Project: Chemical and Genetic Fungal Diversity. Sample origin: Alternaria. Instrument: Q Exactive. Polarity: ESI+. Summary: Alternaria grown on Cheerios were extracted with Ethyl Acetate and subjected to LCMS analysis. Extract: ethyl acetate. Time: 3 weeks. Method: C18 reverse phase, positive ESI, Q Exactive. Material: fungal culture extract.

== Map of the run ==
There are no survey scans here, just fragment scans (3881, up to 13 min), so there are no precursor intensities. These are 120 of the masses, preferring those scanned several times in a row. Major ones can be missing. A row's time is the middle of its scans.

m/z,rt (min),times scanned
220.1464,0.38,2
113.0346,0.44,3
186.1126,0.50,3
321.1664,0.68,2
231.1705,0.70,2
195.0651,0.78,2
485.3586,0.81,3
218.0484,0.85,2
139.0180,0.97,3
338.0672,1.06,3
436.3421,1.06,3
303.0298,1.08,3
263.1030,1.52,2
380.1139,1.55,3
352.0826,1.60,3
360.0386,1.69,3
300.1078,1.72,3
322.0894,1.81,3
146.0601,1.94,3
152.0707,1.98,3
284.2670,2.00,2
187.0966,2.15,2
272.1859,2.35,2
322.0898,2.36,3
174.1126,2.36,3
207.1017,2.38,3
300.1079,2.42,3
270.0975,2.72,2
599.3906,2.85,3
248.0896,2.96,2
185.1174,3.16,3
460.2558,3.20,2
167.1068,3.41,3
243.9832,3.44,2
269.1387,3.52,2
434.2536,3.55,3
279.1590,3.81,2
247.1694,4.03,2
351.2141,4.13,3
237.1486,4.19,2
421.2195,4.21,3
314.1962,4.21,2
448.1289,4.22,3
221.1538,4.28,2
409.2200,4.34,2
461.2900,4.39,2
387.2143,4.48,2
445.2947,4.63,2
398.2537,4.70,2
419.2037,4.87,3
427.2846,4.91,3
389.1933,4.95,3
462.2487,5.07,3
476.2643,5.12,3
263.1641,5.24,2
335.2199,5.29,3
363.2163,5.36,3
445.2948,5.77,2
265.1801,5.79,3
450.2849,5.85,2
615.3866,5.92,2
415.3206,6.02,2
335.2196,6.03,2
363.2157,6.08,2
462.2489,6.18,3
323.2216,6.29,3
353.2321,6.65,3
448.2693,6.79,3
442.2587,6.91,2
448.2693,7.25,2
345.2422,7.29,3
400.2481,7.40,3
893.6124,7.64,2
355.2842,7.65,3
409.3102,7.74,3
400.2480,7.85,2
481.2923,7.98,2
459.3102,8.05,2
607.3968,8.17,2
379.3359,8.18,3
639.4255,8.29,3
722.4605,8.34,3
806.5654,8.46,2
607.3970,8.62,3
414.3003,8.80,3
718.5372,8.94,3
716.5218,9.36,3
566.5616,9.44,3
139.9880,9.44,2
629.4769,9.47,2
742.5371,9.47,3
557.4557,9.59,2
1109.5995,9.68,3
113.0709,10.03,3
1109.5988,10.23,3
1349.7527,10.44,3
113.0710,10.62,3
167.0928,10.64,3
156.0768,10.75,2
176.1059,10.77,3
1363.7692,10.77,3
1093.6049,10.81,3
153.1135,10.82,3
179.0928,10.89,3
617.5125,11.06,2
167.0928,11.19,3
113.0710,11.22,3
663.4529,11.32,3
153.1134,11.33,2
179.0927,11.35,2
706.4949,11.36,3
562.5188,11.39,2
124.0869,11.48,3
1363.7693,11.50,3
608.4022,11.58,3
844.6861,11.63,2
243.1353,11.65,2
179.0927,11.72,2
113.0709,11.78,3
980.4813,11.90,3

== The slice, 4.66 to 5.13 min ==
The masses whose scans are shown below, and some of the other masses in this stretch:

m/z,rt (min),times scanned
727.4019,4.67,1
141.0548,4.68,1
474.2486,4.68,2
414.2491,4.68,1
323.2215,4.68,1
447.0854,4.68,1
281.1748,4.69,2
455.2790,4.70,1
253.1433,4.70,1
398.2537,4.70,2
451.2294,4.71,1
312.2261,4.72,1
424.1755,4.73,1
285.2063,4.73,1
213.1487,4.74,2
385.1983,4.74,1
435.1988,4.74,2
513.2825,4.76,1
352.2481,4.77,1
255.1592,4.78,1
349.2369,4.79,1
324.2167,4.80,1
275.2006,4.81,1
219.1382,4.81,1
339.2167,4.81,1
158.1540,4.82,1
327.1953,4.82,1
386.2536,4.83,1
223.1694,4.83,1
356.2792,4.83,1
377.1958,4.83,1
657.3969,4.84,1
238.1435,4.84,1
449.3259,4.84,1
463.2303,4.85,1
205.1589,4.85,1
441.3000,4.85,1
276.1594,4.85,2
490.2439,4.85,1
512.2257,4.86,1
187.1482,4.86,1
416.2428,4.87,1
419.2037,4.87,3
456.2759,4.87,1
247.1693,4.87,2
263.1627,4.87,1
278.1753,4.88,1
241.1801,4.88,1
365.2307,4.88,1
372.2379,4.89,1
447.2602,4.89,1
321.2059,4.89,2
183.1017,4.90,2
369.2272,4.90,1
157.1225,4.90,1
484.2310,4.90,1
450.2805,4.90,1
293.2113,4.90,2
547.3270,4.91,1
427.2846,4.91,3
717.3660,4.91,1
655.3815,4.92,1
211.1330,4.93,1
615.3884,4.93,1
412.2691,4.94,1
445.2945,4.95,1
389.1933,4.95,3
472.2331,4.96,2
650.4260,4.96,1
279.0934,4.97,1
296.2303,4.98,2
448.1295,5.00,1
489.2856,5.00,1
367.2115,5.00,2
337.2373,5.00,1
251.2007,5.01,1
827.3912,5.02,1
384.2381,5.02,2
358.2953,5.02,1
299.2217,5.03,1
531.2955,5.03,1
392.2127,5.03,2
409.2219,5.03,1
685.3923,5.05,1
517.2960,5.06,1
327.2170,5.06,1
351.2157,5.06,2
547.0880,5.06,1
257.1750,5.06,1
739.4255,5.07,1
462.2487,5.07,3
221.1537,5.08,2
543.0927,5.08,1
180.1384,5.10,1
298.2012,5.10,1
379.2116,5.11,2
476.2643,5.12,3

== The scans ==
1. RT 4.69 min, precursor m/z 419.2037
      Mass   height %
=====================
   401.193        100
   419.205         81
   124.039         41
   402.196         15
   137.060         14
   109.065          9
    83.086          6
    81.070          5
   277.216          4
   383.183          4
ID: Tentative composition C21H32NaO7+. Estimated probability 0.57.
Peaks:
  m/z 81.070 C6H9+
  m/z 83.086 C6H11+
  m/z 109.065 C7H9O+
  m/z 137.060 C8H9O2+
  m/z 277.216 C18H29O2+
  m/z 401.193 C21H30NaO6+ (loss of H2O)
  m/z 419.205 C21H32NaO7+ (precursor)

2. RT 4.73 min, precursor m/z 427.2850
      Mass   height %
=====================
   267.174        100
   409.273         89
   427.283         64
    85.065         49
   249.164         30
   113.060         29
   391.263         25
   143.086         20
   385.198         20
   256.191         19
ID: Ion formula C27H39O4+; adduct and structure open. Estimated probability 0.99. Class: Steroids and steroid derivatives.
Peaks:
  m/z 85.065 C5H9O+
  m/z 113.060 C6H9O2+
  m/z 143.086 C11H11+
  m/z 249.164 C19H21+
  m/z 267.174 C19H23O+
  m/z 391.263 C27H35O2+ (loss of 2 H2O)
  m/z 409.273 C27H37O3+ (loss of H2O)
  m/z 427.283 C27H39O4+ (precursor)

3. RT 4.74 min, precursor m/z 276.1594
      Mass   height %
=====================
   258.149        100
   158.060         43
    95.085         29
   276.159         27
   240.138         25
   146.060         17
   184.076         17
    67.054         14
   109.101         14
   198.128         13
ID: Ion formula C16H22NO3+; adduct and structure open. Estimated probability 0.99.
Peaks:
  m/z 67.054 C5H7+
  m/z 95.085 C7H11+
  m/z 109.101 C8H13+
  m/z 146.060 C9H8NO+
  m/z 158.060 C10H8NO+
  m/z 198.128 C14H16N+ (loss of C2H6O3)
  m/z 240.138 C16H18NO+ (loss of 2 H2O)
  m/z 258.149 C16H20NO2+ (loss of H2O)
  m/z 276.159 C16H22NO3+ (precursor)

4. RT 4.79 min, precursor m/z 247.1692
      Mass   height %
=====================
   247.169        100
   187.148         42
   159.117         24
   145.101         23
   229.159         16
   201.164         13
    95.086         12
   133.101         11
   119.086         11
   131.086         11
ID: Ion formula C16H23O2+; adduct and structure open. Estimated probability 1.00.
Peaks:
  m/z 95.086 C7H11+
  m/z 119.086 C9H11+
  m/z 131.086 C10H11+
  m/z 145.101 C11H13+
  m/z 159.117 C12H15+ (loss of C4H8O2)
  m/z 187.148 C14H19+ (loss of C2H4O2)
  m/z 201.164 C15H21+ (loss of CH2O2)
  m/z 229.159 C16H21O+ (loss of H2O)
  m/z 247.169 C16H23O2+ (precursor)

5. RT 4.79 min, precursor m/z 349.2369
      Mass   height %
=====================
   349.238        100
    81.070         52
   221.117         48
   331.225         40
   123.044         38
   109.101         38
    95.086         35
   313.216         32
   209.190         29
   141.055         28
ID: Ion C21H33O4+, likely [M+H]+ of C21H32O4; structure open. Estimated probability 0.81. Class: Prenol lipids.
Peaks:
  m/z 81.070 C6H9+
  m/z 95.086 C7H11+
  m/z 109.101 C8H13+
  m/z 123.044 C7H7O2+
  m/z 141.055 C7H9O3+
  m/z 209.190 C14H25O+
  m/z 221.117 C13H17O3+
  m/z 313.216 C21H29O2+ (loss of 2 H2O)
  m/z 349.238 C21H33O4+ (precursor)

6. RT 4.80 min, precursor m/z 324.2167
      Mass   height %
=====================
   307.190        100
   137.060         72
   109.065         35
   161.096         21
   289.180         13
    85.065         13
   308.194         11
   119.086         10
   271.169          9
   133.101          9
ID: Ion C18H30NO4+, likely [M+NH4]+ of C18H26O4; structure open. Estimated probability 0.93.
Peaks:
  m/z 85.065 C5H9O+
  m/z 109.065 C7H9O+
  m/z 119.086 C9H11+
  m/z 137.060 C8H9O2+
  m/z 161.096 C11H13O+
  m/z 271.169 C18H23O2+ (loss of 2 H2O + NH3)
  m/z 289.180 C18H25O3+ (loss of H2O + NH3)
  m/z 307.190 C18H27O4+ (loss of NH3)

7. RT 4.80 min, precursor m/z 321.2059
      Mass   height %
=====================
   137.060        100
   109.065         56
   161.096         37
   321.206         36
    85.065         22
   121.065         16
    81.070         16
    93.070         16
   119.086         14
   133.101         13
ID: Ion formula C19H29O4+; adduct and structure open. Estimated probability 0.98.
Peaks:
  m/z 81.070 C6H9+
  m/z 85.065 C5H9O+
  m/z 93.070 C7H9+
  m/z 109.065 C7H9O+
  m/z 119.086 C9H11+
  m/z 121.065 C8H9O+
  m/z 137.060 C8H9O2+
  m/z 161.096 C11H13O+
  m/z 321.206 C19H29O4+ (precursor)

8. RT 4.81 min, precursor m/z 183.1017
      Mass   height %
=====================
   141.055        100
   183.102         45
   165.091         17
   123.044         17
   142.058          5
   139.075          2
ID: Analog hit: 2-Methyl-5-(prop-1-en-2-yl)cyclohex-3-enone | C=C(C)C1C=CC(C)C(=O)C1 | [M+H]+ | delta +31.9898 | +O2. Ion C10H15O3+, neutral C10H14O3. Probably two more oxygens; the site is not known. The formula is firmer than the structure.
Peaks:
  m/z 123.044 C7H7O2+ (loss of C3H8O)
  m/z 139.075 C8H11O2+ (loss of C2H4O)
  m/z 141.055 C7H9O3+ (loss of C3H6)
  m/z 165.091 C10H13O2+ (loss of H2O)
  m/z 183.102 C10H15O3+ (precursor)

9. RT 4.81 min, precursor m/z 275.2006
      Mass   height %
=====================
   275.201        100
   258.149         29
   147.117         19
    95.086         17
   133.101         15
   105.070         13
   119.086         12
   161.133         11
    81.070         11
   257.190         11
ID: Ion formula C18H27O2+; adduct and structure open. Estimated probability 1.00. Class: Fatty Acyls.
Peaks:
  m/z 81.070 C6H9+
  m/z 95.086 C7H11+
  m/z 105.070 C8H9+
  m/z 119.086 C9H11+
  m/z 147.117 C11H15+
  m/z 161.133 C12H17+
  m/z 257.190 C18H25O+ (loss of H2O)
  m/z 275.201 C18H27O2+ (precursor)

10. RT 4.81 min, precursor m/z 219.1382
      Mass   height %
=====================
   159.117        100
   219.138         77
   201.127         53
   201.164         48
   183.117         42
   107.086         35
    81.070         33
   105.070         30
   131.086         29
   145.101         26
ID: Ion formula C14H19O2+; adduct and structure open. Estimated probability 1.00.
Peaks:
  m/z 81.070 C6H9+
  m/z 105.070 C8H9+
  m/z 107.086 C8H11+
  m/z 131.086 C10H11+ (loss of C4H8O2)
  m/z 145.101 C11H13+ (loss of C3H6O2)
  m/z 159.117 C12H15+ (loss of C2H4O2)
  m/z 183.117 C14H15+ (loss of 2 H2O)
  m/z 201.127 C14H17O+ (loss of H2O)
  m/z 219.138 C14H19O2+ (precursor)

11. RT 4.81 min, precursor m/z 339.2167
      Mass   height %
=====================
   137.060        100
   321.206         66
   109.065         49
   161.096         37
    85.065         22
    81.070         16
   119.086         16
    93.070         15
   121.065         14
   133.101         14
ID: Ion formula C19H31O5+; adduct and structure open. Estimated probability 1.00.
Peaks:
  m/z 81.070 C6H9+
  m/z 85.065 C5H9O+
  m/z 93.070 C7H9+
  m/z 109.065 C7H9O+
  m/z 119.086 C9H11+
  m/z 121.065 C8H9O+
  m/z 137.060 C8H9O2+
  m/z 161.096 C11H13O+
  m/z 321.206 C19H29O4+ (loss of H2O)

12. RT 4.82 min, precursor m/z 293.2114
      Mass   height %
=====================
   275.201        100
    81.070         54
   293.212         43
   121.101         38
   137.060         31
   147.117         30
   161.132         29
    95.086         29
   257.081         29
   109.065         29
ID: Ion formula C18H29O3+; adduct and structure open. Estimated probability 1.00.
Peaks:
  m/z 81.070 C6H9+
  m/z 95.086 C7H11+
  m/z 109.065 C7H9O+
  m/z 137.060 C8H9O2+
  m/z 147.117 C11H15+
  m/z 161.132 C12H17+
  m/z 275.201 C18H27O2+ (loss of H2O)
  m/z 293.212 C18H29O3+ (precursor)

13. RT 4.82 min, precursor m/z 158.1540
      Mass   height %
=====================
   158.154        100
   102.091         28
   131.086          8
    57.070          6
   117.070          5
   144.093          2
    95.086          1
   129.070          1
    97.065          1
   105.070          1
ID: Ion C9H20NO+, likely [M+H]+ of C9H19NO; structure open. A better scan would help confirm this. Estimated probability 0.90.
Peaks:
  m/z 57.070 C4H9+
  m/z 95.086 C7H11+
  m/z 102.091 C5H12NO+ (loss of C4H8)
  m/z 158.154 C9H20NO+ (precursor)

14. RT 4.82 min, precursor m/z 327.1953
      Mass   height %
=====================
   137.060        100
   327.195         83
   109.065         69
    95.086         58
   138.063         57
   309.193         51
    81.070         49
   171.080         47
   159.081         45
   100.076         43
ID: Tentative composition C21H27O3+. Estimated probability 0.83.
Peaks:
  m/z 81.070 C6H9+
  m/z 95.086 C7H11+
  m/z 109.065 C7H9O+
  m/z 137.060 C8H9O2+
  m/z 159.081 C11H11O+
  m/z 171.080 C12H11O+
  m/z 327.195 C21H27O3+ (precursor)
Structure candidates for C21H26O3 [M+H]+, most likely first:
  C=C1CC2C(CCC3(C)C(OC=O)CCC23)C2(C)C=CC(=O)C=C12: 0.05
  CC1CCC2C3C=CC4=C(CC(=O)O)C(=O)C=CC4C3CCC12C: 0.05
  CC12CCC3c4ccc(O)cc4CCC3C1CCC21CCC(=O)O1: 0.04
  something else: 0.86

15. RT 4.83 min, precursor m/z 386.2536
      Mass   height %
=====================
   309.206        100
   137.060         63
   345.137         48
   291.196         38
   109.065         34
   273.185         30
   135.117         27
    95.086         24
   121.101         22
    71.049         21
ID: Ion C20H36NO6+, likely [M+NH4]+ of C20H32O6; structure open. Estimated probability 0.95.
Peaks:
  m/z 71.049 C4H7O+
  m/z 95.086 C7H11+
  m/z 109.065 C7H9O+
  m/z 135.117 C10H15+
  m/z 137.060 C8H9O2+
  m/z 273.185 C18H25O2+
  m/z 291.196 C18H27O3+
  m/z 309.206 C18H29O4+ (loss of C2H7NO2)

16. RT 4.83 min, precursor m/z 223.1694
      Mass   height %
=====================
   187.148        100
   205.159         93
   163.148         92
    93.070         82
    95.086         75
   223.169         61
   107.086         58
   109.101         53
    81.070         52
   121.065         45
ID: Ion formula C14H23O2+; adduct and structure open. Estimated probability 1.00.
Peaks:
  m/z 81.070 C6H9+
  m/z 93.070 C7H9+
  m/z 95.086 C7H11+
  m/z 107.086 C8H11+
  m/z 109.101 C8H13+
  m/z 121.065 C8H9O+
  m/z 163.148 C12H19+ (loss of C2H4O2)
  m/z 187.148 C14H19+ (loss of 2 H2O)
  m/z 205.159 C14H21O+ (loss of H2O)
  m/z 223.169 C14H23O2+ (precursor)

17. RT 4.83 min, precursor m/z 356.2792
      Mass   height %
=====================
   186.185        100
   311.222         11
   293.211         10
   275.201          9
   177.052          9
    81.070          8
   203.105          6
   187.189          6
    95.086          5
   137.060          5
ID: Tentative composition C20H38NO4+. Estimated probability 0.84.
Peaks:
  m/z 81.070 C6H9+
  m/z 95.086 C7H11+
  m/z 137.060 C8H9O2+
  m/z 186.185 C11H24NO+
  m/z 275.201 C18H27O2+
  m/z 293.211 C18H29O3+
  m/z 311.222 C18H31O4+ (loss of C2H7N)

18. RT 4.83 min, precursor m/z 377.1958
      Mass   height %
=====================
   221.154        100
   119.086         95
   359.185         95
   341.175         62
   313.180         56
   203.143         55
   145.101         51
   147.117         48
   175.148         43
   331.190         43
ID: Ion formula C21H29O6+; adduct and structure open. Estimated probability 1.00.
Peaks:
  m/z 119.086 C9H11+
  m/z 145.101 C11H13+
  m/z 147.117 C11H15+
  m/z 175.148 C13H19+
  m/z 203.143 C14H19O+
  m/z 221.154 C14H21O2+
  m/z 313.180 C20H25O3+ (loss of CH2O2 + H2O)
  m/z 331.190 C20H27O4+ (loss of CH2O2)
  m/z 341.175 C21H25O4+ (loss of 2 H2O)
  m/z 359.185 C21H27O5+ (loss of H2O)

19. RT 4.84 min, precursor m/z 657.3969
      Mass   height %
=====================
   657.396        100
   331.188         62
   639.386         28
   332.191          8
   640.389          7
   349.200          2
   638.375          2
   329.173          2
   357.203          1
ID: Tentative composition C36H58NaO9+. Estimated probability 0.83.
Peaks:
  m/z 331.188 C18H28NaO4+
  m/z 639.386 C36H56NaO8+ (loss of H2O)
  m/z 657.396 C36H58NaO9+ (precursor)

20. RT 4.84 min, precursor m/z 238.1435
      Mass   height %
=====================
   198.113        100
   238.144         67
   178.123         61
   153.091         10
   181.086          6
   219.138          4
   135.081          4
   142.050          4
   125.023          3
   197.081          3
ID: Ion formula C13H20NO3+; adduct and structure open. Estimated probability 1.00.
Peaks:
  m/z 153.091 C9H13O2+ (loss of C4H7NO)
  m/z 178.123 C11H16NO+ (loss of C2H4O2)
  m/z 181.086 C10H13O3+ (loss of C3H7N)
  m/z 198.113 C10H16NO3+ (loss of C3H4)
  m/z 238.144 C13H20NO3+ (precursor)

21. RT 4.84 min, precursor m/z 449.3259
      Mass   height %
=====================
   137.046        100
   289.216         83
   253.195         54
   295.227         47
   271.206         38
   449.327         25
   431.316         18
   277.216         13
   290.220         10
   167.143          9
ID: Tentative composition C27H45O5+. Estimated probability 0.77.
Peaks:
  m/z 167.143 C11H19O+
  m/z 271.206 C19H27O+
  m/z 277.216 C18H29O2+
  m/z 289.216 C19H29O2+
  m/z 295.227 C18H31O3+
  m/z 431.316 C27H43O4+ (loss of H2O)
  m/z 449.327 C27H45O5+ (precursor)
Structure candidates for C27H44O5 [M+H]+, most likely first:
  CC1C2C(CC3C4CCC5CC(O)CC(O)C5(C)C4CCC32C)OC12CCC(C)(O)CO2: 0.09
  Paniculogenin, CC1COC2(OC3CC4C5CC(O)C6CC(O)CCC6(C)C5CCC4(C)C3C2C)C(O)C1: 0.07
  Asperagenin, CC1C2C(CC3C4CC(O)C5CC(O)CCC5(C)C4CCC32C)OC12CCC(C)(O)CO2: 0.04
  something else: 0.80

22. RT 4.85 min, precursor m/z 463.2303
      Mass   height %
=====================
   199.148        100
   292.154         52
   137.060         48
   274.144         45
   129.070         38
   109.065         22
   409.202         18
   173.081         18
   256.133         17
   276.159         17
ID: Ion formula C25H35O8+; adduct and structure open. Estimated probability 0.98.
Peaks:
  m/z 109.065 C7H9O+
  m/z 129.070 C10H9+
  m/z 137.060 C8H9O2+
  m/z 173.081 C8H13O4+
  m/z 199.148 C15H19+
  m/z 409.202 C25H29O5+ (loss of 3 H2O)

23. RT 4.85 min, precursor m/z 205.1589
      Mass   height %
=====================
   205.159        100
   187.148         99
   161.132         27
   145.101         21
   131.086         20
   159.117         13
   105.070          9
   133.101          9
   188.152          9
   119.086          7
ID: Ion formula C14H21O+; adduct and structure open. Estimated probability 1.00.
Peaks:
  m/z 105.070 C8H9+
  m/z 119.086 C9H11+ (loss of C5H10O)
  m/z 131.086 C10H11+ (loss of C4H10O)
  m/z 145.101 C11H13+ (loss of C3H8O)
  m/z 159.117 C12H15+ (loss of C2H6O)
  m/z 161.132 C12H17+ (loss of C2H4O)
  m/z 187.148 C14H19+ (loss of H2O)
  m/z 205.159 C14H21O+ (precursor)

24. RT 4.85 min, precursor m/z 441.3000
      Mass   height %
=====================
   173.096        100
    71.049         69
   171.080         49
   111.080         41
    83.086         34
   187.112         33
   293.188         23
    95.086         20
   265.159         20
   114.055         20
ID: Ion formula C28H41O4+; adduct and structure open. Estimated probability 0.99. Class: Steroids and steroid derivatives.
Peaks:
  m/z 71.049 C4H7O+
  m/z 83.086 C6H11+
  m/z 95.086 C7H11+
  m/z 111.080 C7H11O+
  m/z 171.080 C12H11O+
  m/z 173.096 C12H13O+
  m/z 187.112 C13H15O+
  m/z 265.159 C19H21O+

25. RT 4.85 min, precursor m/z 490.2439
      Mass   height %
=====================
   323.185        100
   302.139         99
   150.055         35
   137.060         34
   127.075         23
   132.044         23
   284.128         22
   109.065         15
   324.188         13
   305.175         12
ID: Tentative composition C26H36NO8+. Estimated probability 0.78.
Peaks:
  m/z 109.065 C7H9O+
  m/z 127.075 C7H11O2+
  m/z 132.044 C8H6NO+
  m/z 137.060 C8H9O2+
  m/z 150.055 C8H8NO2+
  m/z 284.128 C17H18NO3+
  m/z 302.139 C17H20NO4+
  m/z 305.175 C18H25O4+
  m/z 323.185 C18H27O5+

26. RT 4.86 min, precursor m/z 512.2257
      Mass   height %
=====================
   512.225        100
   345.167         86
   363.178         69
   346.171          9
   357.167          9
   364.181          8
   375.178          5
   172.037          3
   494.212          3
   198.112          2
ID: Tentative composition C26H35NNaO8+. This ion alone may not settle the call. Estimated probability 0.76.
Peaks:
  m/z 345.167 C18H26NaO5+
  m/z 357.167 C19H26NaO5+
  m/z 363.178 C18H28NaO6+
  m/z 375.178 C19H28NaO6+
  m/z 512.225 C26H35NNaO8+ (precursor)

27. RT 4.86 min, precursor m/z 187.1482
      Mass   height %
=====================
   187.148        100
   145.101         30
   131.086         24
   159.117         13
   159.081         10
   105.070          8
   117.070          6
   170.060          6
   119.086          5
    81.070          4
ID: Ion formula C14H19+; adduct and structure open. Estimated probability 1.00.
Peaks:
  m/z 81.070 C6H9+
  m/z 105.070 C8H9+ (loss of C6H10)
  m/z 117.070 C9H9+ (loss of C5H10)
  m/z 119.086 C9H11+ (loss of C5H8)
  m/z 131.086 C10H11+ (loss of C4H8)
  m/z 145.101 C11H13+ (loss of C3H6)
  m/z 159.117 C12H15+ (loss of C2H4)
  m/z 187.148 C14H19+ (precursor)

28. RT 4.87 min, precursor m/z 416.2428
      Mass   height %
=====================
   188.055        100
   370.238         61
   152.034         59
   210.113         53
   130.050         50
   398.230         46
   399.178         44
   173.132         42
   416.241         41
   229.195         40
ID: Ion C24H34NO5+, likely [M+H]+ of C24H33NO5; structure open. Estimated probability 0.95.
Peaks:
  m/z 130.050 C5H8NO3+
  m/z 152.034 C7H6NO3+
  m/z 173.132 C13H17+
  m/z 188.055 C7H10NO5+
  m/z 210.113 C11H16NO3+
  m/z 229.195 C17H25+
  m/z 370.238 C23H32NO3+ (loss of CH2O2)
  m/z 416.241 C24H34NO5+ (precursor)

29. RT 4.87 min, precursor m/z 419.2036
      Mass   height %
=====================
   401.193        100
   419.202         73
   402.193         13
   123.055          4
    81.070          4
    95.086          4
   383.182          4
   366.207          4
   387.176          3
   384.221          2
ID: Ion C21H32NaO7+, likely [M+Na]+ of C21H32O7; structure open. Estimated probability 0.92.
Peaks:
  m/z 81.070 C6H9+
  m/z 401.193 C21H30NaO6+ (loss of H2O)
  m/z 419.202 C21H32NaO7+ (precursor)

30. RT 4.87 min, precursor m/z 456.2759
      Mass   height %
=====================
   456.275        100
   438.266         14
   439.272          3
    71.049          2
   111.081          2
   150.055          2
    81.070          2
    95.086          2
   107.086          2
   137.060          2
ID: Tentative composition C27H38NO5+. A better scan would help confirm this.

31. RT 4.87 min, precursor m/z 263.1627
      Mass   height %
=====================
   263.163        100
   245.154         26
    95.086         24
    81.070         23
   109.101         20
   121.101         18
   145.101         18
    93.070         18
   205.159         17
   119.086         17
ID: Ion formula C16H23O3+; adduct and structure open. Estimated probability 1.00.
Peaks:
  m/z 81.070 C6H9+
  m/z 93.070 C7H9+
  m/z 95.086 C7H11+
  m/z 109.101 C8H13+
  m/z 119.086 C9H11+
  m/z 145.101 C11H13+
  m/z 205.159 C14H21O+ (loss of C2H2O2)
  m/z 245.154 C16H21O2+ (loss of H2O)
  m/z 263.163 C16H23O3+ (precursor)

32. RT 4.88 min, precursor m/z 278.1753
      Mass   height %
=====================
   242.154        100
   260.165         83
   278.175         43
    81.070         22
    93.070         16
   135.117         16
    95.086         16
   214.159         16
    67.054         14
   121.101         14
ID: Ion formula C16H24NO3+; adduct and structure open. Estimated probability 0.99.
Peaks:
  m/z 67.054 C5H7+
  m/z 81.070 C6H9+
  m/z 93.070 C7H9+
  m/z 95.086 C7H11+
  m/z 135.117 C10H15+
  m/z 214.159 C15H20N+ (loss of CH2O2 + H2O)
  m/z 242.154 C16H20NO+ (loss of 2 H2O)
  m/z 260.165 C16H22NO2+ (loss of H2O)
  m/z 278.175 C16H24NO3+ (precursor)

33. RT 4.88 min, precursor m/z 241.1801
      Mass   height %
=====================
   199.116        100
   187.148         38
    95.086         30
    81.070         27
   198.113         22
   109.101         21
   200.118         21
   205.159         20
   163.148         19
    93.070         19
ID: Ion formula C14H25O3+; adduct and structure open. Estimated probability 0.96.
Peaks:
  m/z 81.070 C6H9+
  m/z 93.070 C7H9+
  m/z 95.086 C7H11+
  m/z 109.101 C8H13+
  m/z 163.148 C12H19+ (loss of C2H6O3)
  m/z 187.148 C14H19+ (loss of 3 H2O)
  m/z 205.159 C14H21O+ (loss of 2 H2O)

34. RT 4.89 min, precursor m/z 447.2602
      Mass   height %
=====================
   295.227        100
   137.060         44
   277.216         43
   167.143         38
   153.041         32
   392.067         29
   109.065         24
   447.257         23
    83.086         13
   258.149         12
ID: Tentative composition C23H35N4O5+. This ion alone may not settle the call. Estimated probability 0.56.
Peaks:
  m/z 83.086 C6H11+
  m/z 109.065 C7H9O+
  m/z 137.060 C8H9O2+
  m/z 153.041 C5H5N4O2+
  m/z 167.143 C11H19O+
  m/z 258.149 C16H20NO2+
  m/z 277.216 C18H29O2+
  m/z 295.227 C18H31O3+
  m/z 447.257 C23H35N4O5+ (precursor)

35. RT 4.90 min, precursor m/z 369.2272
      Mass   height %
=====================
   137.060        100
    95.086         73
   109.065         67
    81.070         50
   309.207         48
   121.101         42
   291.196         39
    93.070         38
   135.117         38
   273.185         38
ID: Elutes with scan 15, and together they fit one molecule, C20H32O6, as [M+NH4]+ there and [M+H]+ here. The ion is then C20H33O6+.
Peaks:
  m/z 81.070 C6H9+
  m/z 93.070 C7H9+
  m/z 95.086 C7H11+
  m/z 109.065 C7H9O+
  m/z 135.117 C10H15+
  m/z 137.060 C8H9O2+
  m/z 273.185 C18H25O2+
  m/z 291.196 C18H27O3+ (loss of C2H6O3)
  m/z 309.207 C18H29O4+ (loss of C2H4O2)

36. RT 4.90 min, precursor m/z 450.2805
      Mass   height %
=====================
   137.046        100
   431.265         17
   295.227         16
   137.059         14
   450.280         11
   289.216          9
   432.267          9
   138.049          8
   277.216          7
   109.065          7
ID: Small ions: 137.046 C5H5N4O+, 109.065 C7H9O+.

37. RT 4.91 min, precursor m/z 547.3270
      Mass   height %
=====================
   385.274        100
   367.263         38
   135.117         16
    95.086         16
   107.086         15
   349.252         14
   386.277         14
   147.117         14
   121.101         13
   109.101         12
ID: Ion C31H47O8+, likely [M+H]+ of C31H46O8; structure open. Estimated probability 0.85.
Peaks:
  m/z 95.086 C7H11+
  m/z 107.086 C8H11+
  m/z 109.101 C8H13+
  m/z 135.117 C10H15+
  m/z 147.117 C11H15+
  m/z 349.252 C25H33O+
  m/z 367.263 C25H35O2+
  m/z 385.274 C25H37O3+

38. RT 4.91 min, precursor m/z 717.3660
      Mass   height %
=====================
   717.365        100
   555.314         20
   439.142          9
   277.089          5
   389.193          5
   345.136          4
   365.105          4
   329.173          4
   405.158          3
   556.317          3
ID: Tentative composition C33H58NaO15+. Estimated probability 0.57.
Peaks:
  m/z 277.089 C9H18NaO8+
  m/z 329.173 C18H26NaO4+
  m/z 365.105 C12H22NaO11+
  m/z 389.193 C20H30NaO6+
  m/z 439.142 C15H28NaO13+
  m/z 555.314 C27H48NaO10+
  m/z 717.365 C33H58NaO15+ (precursor)

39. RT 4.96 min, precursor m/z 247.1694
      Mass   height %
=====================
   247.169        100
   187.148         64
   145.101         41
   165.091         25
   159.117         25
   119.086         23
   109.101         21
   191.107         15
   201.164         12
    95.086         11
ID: Ion formula C16H23O2+; adduct and structure open. Estimated probability 1.00.
Peaks:
  m/z 95.086 C7H11+
  m/z 109.101 C8H13+
  m/z 119.086 C9H11+
  m/z 145.101 C11H13+
  m/z 159.117 C12H15+ (loss of C4H8O2)
  m/z 165.091 C10H13O2+ (loss of C6H10)
  m/z 187.148 C14H19+ (loss of C2H4O2)
  m/z 191.107 C12H15O2+ (loss of C4H8)
  m/z 201.164 C15H21+ (loss of CH2O2)
  m/z 247.169 C16H23O2+ (precursor)

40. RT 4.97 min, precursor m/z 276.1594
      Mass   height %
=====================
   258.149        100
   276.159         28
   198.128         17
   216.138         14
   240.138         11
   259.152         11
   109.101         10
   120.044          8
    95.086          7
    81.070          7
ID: Ion formula C16H22NO3+; adduct and structure open. Estimated probability 0.99.
Peaks:
  m/z 81.070 C6H9+
  m/z 95.086 C7H11+
  m/z 109.101 C8H13+
  m/z 120.044 C7H6NO+
  m/z 198.128 C14H16N+ (loss of C2H6O3)
  m/z 216.138 C14H18NO+ (loss of C2H4O2)
  m/z 240.138 C16H18NO+ (loss of 2 H2O)
  m/z 258.149 C16H20NO2+ (loss of H2O)
  m/z 276.159 C16H22NO3+ (precursor)

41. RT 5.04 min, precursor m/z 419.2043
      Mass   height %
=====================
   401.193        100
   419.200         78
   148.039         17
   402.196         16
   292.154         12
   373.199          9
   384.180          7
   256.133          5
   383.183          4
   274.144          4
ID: Precursor loses H2O to 401.193.

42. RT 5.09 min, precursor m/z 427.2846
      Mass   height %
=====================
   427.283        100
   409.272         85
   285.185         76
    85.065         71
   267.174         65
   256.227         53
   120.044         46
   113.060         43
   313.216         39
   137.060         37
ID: Ion formula C27H39O4+; adduct and structure open. Estimated probability 1.00.
Peaks:
  m/z 85.065 C5H9O+
  m/z 113.060 C6H9O2+
  m/z 137.060 C8H9O2+
  m/z 267.174 C19H23O+
  m/z 285.185 C19H25O2+
  m/z 313.216 C21H29O2+
  m/z 409.272 C27H37O3+ (loss of H2O)
  m/z 427.283 C27H39O4+ (precursor)

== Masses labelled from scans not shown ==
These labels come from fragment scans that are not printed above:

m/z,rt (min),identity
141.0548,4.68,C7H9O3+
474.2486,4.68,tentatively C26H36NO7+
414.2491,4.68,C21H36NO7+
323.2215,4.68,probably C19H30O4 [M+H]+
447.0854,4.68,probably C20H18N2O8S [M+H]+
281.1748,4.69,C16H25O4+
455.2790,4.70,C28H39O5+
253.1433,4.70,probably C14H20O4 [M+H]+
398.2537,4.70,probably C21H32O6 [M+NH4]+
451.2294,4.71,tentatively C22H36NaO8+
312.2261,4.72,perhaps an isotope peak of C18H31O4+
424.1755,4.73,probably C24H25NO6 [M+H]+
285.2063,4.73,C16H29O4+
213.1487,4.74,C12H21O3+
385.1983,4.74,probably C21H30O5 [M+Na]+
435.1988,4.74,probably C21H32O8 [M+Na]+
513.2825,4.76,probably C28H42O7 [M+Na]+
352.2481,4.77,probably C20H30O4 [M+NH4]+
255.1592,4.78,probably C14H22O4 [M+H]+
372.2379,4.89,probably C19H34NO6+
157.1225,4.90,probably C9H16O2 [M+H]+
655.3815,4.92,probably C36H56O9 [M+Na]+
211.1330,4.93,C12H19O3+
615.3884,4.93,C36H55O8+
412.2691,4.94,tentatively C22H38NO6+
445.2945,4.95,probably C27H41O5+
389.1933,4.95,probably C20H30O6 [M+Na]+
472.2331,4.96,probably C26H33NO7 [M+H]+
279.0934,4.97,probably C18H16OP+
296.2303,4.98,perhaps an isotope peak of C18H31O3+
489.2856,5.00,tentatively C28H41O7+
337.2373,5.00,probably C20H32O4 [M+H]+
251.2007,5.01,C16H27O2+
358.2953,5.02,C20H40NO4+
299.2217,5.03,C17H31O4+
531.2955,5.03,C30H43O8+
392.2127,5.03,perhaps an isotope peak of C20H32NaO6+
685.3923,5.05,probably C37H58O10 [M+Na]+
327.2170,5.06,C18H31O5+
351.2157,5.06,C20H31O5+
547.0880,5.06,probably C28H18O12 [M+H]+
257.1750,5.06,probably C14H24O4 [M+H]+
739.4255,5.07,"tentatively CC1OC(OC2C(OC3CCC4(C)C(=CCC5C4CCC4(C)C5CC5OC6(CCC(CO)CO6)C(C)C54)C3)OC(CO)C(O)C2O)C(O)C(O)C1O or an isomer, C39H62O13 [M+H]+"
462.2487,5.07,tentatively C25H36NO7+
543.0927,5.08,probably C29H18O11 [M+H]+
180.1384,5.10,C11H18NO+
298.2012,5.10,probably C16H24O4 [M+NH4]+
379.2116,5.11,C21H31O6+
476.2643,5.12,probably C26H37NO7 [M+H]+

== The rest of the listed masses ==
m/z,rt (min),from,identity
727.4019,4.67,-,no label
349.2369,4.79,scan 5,probably C21H32O4 [M+H]+
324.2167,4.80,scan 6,probably C18H26O4 [M+NH4]+
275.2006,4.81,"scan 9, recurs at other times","C18H27O2+ (perhaps background, or a peak's tail)"
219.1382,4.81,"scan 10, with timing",probably [M+H-2H2O]+ of the molecule that gives 255.1592 (C14H22O4)
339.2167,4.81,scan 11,C19H31O5+
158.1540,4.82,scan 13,probably C9H19NO [M+H]+
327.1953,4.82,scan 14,tentatively C21H27O3+
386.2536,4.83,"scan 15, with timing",probably [M+NH4]+ of the molecule that gives 369.2272 (C20H32O6)
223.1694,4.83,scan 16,C14H23O2+
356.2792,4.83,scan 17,tentatively C20H38NO4+
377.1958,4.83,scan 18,C21H29O6+
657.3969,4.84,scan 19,tentatively C36H58NaO9+
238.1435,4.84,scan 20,C13H20NO3+
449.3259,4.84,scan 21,tentatively C27H45O5+
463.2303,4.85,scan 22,C25H35O8+
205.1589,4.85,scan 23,C14H21O+
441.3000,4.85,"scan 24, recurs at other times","C28H41O4+ (perhaps background, or a peak's tail)"
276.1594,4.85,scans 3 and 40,C16H22NO3+
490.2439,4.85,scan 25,tentatively C26H36NO8+
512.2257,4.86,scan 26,tentatively C26H35NNaO8+
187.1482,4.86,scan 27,C14H19+
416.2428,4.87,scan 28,probably C24H33NO5 [M+H]+
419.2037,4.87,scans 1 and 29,probably C21H32O7 [M+Na]+
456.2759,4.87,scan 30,tentatively C27H38NO5+
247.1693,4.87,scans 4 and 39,C16H23O2+
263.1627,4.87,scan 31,C16H23O3+
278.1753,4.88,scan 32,C16H24NO3+
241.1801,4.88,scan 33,C14H25O3+
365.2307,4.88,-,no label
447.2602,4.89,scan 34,tentatively C23H35N4O5+
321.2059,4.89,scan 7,C19H29O4+
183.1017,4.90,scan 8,probably C10H14O3 [M+H]+
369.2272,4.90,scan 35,probably C20H32O6 [M+H]+
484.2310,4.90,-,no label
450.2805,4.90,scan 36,no label
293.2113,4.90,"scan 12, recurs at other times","C18H29O3+ (perhaps background, or a peak's tail)"
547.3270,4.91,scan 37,probably C31H46O8 [M+H]+
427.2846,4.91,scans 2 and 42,C27H39O4+
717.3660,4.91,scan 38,tentatively C33H58NaO15+
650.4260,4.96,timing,probably [M+NH4]+ of the molecule that gives 655.3815 (C36H56O9)
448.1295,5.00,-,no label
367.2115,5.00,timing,probably [M+H]+ of the molecule that gives 389.1933 (C20H30O6)
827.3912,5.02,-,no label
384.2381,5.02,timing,probably [M+NH4]+ of the molecule that gives 389.1933 (C20H30O6)
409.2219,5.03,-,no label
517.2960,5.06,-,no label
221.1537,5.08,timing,probably [M+H-2H2O]+ of the molecule that gives 257.1750 (C14H24O4)

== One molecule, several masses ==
- At 4.78 min, 2 masses probably come from one molecule, C14H22O4: 255.1592 [M+H]+ and 219.1382 [M+H-2H2O]+.
- At 4.90 min, 2 masses probably come from one molecule, C20H32O6: 369.2272 [M+H]+ and 386.2536 [M+NH4]+.
- At 4.92 min, 2 masses probably come from one molecule, C36H56O9: 655.3815 [M+Na]+ and 650.4260 [M+NH4]+.
- At 4.95 min, 3 masses probably come from one molecule, C20H30O6: 389.1933 [M+Na]+, 367.2115 [M+H]+ and 384.2381 [M+NH4]+.
- At 5.06 min, 2 masses probably come from one molecule, C14H24O4: 257.1750 [M+H]+ and 221.1537 [M+H-2H2O]+.